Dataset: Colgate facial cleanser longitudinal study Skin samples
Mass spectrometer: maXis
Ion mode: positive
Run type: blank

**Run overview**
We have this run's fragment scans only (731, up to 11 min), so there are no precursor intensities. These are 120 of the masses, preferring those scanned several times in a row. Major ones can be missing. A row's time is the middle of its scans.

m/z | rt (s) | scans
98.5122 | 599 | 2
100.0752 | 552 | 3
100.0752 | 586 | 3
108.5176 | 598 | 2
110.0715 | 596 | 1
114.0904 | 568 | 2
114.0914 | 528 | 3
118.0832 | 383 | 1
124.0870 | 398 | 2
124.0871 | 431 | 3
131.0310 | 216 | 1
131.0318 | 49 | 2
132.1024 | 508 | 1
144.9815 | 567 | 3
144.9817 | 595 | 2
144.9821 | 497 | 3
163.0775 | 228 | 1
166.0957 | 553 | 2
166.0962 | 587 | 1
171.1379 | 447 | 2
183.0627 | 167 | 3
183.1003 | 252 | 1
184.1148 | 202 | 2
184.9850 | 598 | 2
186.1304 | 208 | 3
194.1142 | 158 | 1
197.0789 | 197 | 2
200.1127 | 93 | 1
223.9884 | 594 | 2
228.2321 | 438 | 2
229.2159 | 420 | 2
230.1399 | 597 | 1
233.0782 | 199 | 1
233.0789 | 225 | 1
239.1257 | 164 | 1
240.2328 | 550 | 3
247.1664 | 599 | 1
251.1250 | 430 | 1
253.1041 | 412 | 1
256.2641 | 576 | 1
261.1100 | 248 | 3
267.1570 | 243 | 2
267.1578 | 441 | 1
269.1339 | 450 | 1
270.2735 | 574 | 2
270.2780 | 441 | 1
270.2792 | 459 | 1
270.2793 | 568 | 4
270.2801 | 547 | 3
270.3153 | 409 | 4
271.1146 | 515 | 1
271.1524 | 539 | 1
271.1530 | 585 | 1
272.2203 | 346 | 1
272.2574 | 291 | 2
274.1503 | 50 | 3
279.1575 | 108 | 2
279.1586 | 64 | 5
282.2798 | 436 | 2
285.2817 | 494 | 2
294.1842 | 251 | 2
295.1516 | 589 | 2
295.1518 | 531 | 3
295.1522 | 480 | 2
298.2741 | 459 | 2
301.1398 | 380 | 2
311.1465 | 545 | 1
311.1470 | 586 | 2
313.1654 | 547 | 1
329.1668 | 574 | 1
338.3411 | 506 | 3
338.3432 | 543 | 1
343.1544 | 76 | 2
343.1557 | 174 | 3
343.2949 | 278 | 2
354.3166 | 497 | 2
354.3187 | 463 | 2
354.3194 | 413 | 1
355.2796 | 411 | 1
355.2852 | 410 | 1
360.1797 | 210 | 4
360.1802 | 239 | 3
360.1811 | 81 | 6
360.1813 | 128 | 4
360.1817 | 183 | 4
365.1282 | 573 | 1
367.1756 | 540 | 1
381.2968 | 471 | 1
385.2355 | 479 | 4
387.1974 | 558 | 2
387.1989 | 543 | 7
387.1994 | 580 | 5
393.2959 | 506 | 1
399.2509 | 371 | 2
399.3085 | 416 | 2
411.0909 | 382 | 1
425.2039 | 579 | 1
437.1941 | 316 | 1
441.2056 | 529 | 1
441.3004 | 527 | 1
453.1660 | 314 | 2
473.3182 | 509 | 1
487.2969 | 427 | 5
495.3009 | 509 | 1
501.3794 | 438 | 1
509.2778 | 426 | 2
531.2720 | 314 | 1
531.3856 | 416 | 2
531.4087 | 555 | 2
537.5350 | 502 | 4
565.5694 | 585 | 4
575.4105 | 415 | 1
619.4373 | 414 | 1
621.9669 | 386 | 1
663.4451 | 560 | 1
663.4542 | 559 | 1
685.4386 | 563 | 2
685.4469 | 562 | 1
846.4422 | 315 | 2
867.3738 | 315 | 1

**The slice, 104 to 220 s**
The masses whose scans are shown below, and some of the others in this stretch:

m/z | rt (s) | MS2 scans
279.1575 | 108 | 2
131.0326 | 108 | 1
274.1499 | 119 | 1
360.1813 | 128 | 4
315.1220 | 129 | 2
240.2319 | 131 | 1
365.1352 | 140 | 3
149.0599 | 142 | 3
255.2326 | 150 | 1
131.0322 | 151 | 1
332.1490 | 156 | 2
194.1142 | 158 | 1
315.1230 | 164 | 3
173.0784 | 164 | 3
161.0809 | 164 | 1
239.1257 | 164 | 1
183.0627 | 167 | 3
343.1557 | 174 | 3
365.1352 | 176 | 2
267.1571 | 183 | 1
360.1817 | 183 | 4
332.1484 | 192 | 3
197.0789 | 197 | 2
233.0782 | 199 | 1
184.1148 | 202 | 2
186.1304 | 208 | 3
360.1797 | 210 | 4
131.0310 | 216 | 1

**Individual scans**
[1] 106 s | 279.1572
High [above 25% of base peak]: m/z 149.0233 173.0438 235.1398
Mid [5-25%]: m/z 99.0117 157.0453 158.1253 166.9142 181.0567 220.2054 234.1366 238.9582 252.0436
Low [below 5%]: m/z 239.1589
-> The ion is C16H23O4+. A better scan would help confirm this. Some main peaks are unassigned, so the spectrum may be mixed.

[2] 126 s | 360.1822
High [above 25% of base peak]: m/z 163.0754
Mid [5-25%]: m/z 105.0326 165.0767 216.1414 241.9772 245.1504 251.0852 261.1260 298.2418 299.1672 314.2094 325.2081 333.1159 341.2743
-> Ion formula probably C20H26NO5+. A better scan would help confirm this.
Peak formulas, by exact mass: 261.1260 = C19H17O+; 165.0767 = C6H13O5+ (loss of C14H13N); 163.0754 = C10H11O2+ (loss of C10H15NO3); 105.0326 = C7H5O+

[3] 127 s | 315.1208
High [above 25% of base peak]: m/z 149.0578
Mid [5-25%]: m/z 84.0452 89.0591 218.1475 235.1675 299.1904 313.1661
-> The ion is C18H19O5+. A better scan would help confirm this. Some main peaks are unassigned, so the spectrum may be mixed.

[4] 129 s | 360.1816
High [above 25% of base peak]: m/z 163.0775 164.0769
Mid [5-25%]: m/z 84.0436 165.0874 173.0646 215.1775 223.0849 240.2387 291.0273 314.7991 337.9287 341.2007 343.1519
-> Ion formula probably C20H26NO5+. A better scan would help confirm this. Some main peaks are unassigned, so the spectrum may be mixed.

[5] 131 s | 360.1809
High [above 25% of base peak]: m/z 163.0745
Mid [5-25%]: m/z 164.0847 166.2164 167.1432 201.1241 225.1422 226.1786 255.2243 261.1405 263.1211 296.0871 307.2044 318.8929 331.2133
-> Ion formula probably C20H26NO5+.

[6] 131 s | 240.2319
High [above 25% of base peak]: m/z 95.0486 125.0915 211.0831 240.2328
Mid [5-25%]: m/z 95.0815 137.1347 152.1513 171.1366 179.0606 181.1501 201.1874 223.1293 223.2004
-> Ion formula probably C15H30NO+. A better scan would help confirm this.

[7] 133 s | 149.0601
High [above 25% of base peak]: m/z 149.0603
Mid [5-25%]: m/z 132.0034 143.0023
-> Ion formula probably C9H9O2+. A better scan would help confirm this.

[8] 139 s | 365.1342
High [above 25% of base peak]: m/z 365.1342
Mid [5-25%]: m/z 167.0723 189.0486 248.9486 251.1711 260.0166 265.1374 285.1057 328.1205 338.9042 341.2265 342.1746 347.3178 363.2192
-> Ion formula probably C20H22NaO5+. Another ion of the same compound would help confirm this.

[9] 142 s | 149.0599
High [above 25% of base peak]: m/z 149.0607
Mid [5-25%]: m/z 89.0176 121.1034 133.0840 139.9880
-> Ion formula probably C9H9O2+.

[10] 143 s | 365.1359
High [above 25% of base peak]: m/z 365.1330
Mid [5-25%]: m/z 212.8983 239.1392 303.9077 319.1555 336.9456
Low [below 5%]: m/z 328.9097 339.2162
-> Ion formula probably C20H22NaO5+. Another ion of the same compound would help confirm this.

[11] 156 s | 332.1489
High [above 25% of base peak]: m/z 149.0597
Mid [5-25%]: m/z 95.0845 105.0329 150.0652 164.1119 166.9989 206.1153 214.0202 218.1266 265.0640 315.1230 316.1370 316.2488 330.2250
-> Ion formula probably C18H22NO5+.
Peak formulas, by exact mass: 315.1230 = C18H19O5+ (loss of NH3); 149.0597 = C9H9O2+ (loss of C9H13NO3); 105.0329 = C7H5O+; 95.0845 = C7H11+
Structure candidates for C18H18O5 [M+NH4]+, most likely first: Diethylene glycol dibenzoate, O=C(OCCOCCOC(=O)c1ccccc1)c1ccccc1 (0.26); something else (0.74)

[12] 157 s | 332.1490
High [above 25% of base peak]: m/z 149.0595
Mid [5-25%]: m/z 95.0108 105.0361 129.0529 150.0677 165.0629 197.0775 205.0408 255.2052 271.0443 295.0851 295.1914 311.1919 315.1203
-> Ion formula probably C18H22NO5+. A better scan would help confirm this.
Peak formulas, by exact mass: 315.1203 = C18H19O5+ (loss of NH3); 149.0595 = C9H9O2+ (loss of C9H13NO3)

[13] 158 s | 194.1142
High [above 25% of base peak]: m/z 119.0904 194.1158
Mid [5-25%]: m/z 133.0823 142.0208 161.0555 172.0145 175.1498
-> Ion formula probably C9H17NNaO2+. Another ion of the same compound would help confirm this.

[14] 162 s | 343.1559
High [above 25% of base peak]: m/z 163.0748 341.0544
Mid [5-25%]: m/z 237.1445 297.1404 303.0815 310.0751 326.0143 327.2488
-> Ion formula probably C20H23O5+. A better scan would help confirm this. Some main peaks are unassigned, so the spectrum may be mixed.

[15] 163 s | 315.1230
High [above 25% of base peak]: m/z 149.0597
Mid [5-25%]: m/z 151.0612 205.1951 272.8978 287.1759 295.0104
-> Ion formula probably C18H19O5+.
Peak formulas, by exact mass: 149.0597 = C9H9O2+ (loss of C9H10O3)
Structure candidates for C18H18O5 [M+H]+, most likely first: Diethylene glycol dibenzoate, O=C(OCCOCCOC(=O)c1ccccc1)c1ccccc1 (0.15); something else (0.85)

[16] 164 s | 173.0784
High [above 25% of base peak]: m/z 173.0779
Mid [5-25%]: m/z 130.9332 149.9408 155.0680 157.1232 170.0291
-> Ion formula probably C6H14NaO4+.

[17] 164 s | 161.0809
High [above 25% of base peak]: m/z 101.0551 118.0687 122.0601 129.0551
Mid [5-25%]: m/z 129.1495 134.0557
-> Likely formula C7H12O4 ([M+H]+, ion C7H13O4+).

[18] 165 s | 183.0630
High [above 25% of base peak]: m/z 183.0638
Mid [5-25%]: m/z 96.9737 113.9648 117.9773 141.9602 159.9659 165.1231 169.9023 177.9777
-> Comes out with scan 17, and together they fit one molecule, C7H12O4, as [M+H]+ there and [M+Na]+ here. From this scan alone: Likely inorganic or metal-containing ion. A better scan would help confirm this.

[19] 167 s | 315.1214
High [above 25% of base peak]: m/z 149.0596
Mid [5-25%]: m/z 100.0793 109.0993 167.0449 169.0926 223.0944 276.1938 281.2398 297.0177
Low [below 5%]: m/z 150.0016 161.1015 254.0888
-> Ion formula probably C18H19O5+.
Peak formulas, by exact mass: 223.0944 = C12H15O4+ (loss of C6H4O); 149.0596 = C9H9O2+ (loss of C9H10O3)
Structure candidates for C18H18O5 [M+H]+, most likely first: Diethylene glycol dibenzoate, O=C(OCCOCCOC(=O)c1ccccc1)c1ccccc1 (0.12); something else (0.88)

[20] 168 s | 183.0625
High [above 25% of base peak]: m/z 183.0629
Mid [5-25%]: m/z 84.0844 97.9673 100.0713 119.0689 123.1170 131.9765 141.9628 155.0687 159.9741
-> Elutes with scan 17, and together they fit one molecule, C7H12O4, as [M+H]+ there and [M+Na]+ here. Without that clue: Likely inorganic or metal-containing ion. A better scan would help confirm this.

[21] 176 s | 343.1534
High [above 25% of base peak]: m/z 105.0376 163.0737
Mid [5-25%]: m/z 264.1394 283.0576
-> Tentatively Di(propylene glycol) dibenzoate, CC(COCC(C)OC(=O)c1ccccc1)OC(=O)c1ccccc1 (C20H22O5, [M+H]+). Some main peaks are unassigned, so the spectrum may be mixed.

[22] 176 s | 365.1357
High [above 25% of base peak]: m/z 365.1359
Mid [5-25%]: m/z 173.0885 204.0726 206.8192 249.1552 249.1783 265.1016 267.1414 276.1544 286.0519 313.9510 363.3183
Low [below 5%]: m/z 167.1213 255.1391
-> The ion is C20H22NaO5+. Another ion of the same compound would help confirm this.

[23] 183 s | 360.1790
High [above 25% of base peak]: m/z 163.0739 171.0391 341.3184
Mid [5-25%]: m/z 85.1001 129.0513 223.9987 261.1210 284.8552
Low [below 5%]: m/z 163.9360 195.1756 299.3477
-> Ion formula probably C20H26NO5+. Another ion of the same compound would help confirm this. Some main peaks are unassigned, so the spectrum may be mixed.

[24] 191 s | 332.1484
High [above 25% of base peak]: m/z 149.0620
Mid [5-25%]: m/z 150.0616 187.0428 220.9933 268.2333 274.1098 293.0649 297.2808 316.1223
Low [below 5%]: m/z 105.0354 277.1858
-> Ion formula probably C18H22NO5+. A better scan would help confirm this. Some main peaks are unassigned, so the spectrum may be mixed.

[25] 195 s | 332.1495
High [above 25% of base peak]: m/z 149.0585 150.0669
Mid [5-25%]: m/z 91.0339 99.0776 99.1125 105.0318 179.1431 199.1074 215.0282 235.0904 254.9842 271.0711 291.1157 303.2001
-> Ion formula probably C18H22NO5+.
Peak formulas, by exact mass: 179.1431 = C12H19O+ (loss of C6H3NO4); 149.0585 = C9H9O2+ (loss of C9H13NO3)

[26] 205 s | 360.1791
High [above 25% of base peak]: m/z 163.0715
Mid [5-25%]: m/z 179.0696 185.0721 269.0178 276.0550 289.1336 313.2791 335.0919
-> Ion formula probably C20H26NO5+. Some main peaks are unassigned, so the spectrum may be mixed.

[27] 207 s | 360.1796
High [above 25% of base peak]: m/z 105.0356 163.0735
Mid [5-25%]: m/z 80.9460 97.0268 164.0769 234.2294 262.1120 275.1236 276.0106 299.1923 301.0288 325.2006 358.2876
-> Ion formula probably C20H26NO5+. Some main peaks are unassigned, so the spectrum may be mixed.

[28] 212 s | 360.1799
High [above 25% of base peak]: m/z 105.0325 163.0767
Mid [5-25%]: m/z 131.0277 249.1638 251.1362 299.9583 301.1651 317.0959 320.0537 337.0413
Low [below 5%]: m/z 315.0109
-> Ion formula probably C20H26NO5+.

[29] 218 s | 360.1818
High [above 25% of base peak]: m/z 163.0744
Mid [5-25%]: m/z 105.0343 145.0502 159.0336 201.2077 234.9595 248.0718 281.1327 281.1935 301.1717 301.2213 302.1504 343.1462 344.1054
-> [M+NH4]+ of C20H22O5; a weak lead is Di(propylene glycol) dibenzoate, CC(COCC(C)OC(=O)c1ccccc1)OC(=O)c1ccccc1 or something close to it. A better scan would help confirm this.
Peak formulas, by exact mass: 163.0744 = C10H11O2+ (loss of C10H15NO3); 145.0502 = C6H9O4+; 105.0343 = C7H5O+
Structure candidates for C20H22O5 [M+NH4]+, most likely first: Di(propylene glycol) dibenzoate, CC(COCC(C)OC(=O)c1ccccc1)OC(=O)c1ccccc1 (0.23); 2-(2-benzoyloxypropoxy)propyl benzoate, CC(COC(=O)c1ccccc1)OCC(C)OC(=O)c1ccccc1 (0.08); 2-(1-benzoyloxypropan-2-yloxy)propyl benzoate, CC(COC(=O)c1ccccc1)OC(C)COC(=O)c1ccccc1 (0.07); 3-(3-benzoyloxypropoxy)propyl benzoate, O=C(OCCCOCCCOC(=O)c1ccccc1)c1ccccc1 (0.06); something else (0.56)

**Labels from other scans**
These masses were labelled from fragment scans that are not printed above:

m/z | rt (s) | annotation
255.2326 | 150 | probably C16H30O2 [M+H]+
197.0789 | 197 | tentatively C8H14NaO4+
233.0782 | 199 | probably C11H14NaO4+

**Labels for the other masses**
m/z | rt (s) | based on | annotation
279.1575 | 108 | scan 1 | probably C16H23O4+ (the spectrum may be mixed)
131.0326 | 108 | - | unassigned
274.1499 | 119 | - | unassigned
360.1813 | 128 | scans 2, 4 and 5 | tentatively C20H26NO5+
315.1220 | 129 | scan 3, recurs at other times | probably C18H19O5+ (the spectrum may be mixed) (perhaps background, or a peak's tail)
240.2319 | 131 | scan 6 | tentatively C15H30NO+
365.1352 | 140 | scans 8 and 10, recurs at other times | tentatively C20H22NaO5+ (perhaps background, or a peak's tail)
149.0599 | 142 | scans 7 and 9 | tentatively C9H9O2+
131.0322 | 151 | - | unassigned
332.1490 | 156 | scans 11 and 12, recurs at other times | tentatively C18H22NO5+ (perhaps background, or a peak's tail)
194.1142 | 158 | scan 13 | tentatively C9H17NNaO2+
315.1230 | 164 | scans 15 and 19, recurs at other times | tentatively C18H19O5+ (perhaps background, or a peak's tail)
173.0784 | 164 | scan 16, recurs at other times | tentatively C6H14NaO4+ (perhaps background, or a peak's tail)
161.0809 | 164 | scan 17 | probably C7H12O4 [M+H]+
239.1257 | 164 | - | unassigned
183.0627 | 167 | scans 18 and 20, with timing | probably [M+Na]+ of the molecule that gives 161.0809 (C7H12O4)
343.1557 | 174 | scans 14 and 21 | tentatively Di(propylene glycol) dibenzoate, C20H22O5 [M+H]+ (the spectrum may be mixed), usually a lab contaminant
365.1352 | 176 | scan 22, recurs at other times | probably C20H22NaO5+ (perhaps background, or a peak's tail)
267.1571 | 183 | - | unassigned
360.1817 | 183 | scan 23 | tentatively C20H26NO5+ (the spectrum may be mixed)
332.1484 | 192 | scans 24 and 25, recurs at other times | tentatively C18H22NO5+ (the spectrum may be mixed) (perhaps background, or a peak's tail)
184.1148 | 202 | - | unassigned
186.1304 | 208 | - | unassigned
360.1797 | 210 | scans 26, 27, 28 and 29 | tentatively Di(propylene glycol) dibenzoate or an isomer, C20H22O5 [M+NH4]+, usually a lab contaminant
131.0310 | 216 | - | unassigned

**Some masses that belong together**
- At 164 s, 2 masses probably come from one molecule, C7H12O4: 161.0809 [M+H]+ and 183.0627 [M+Na]+.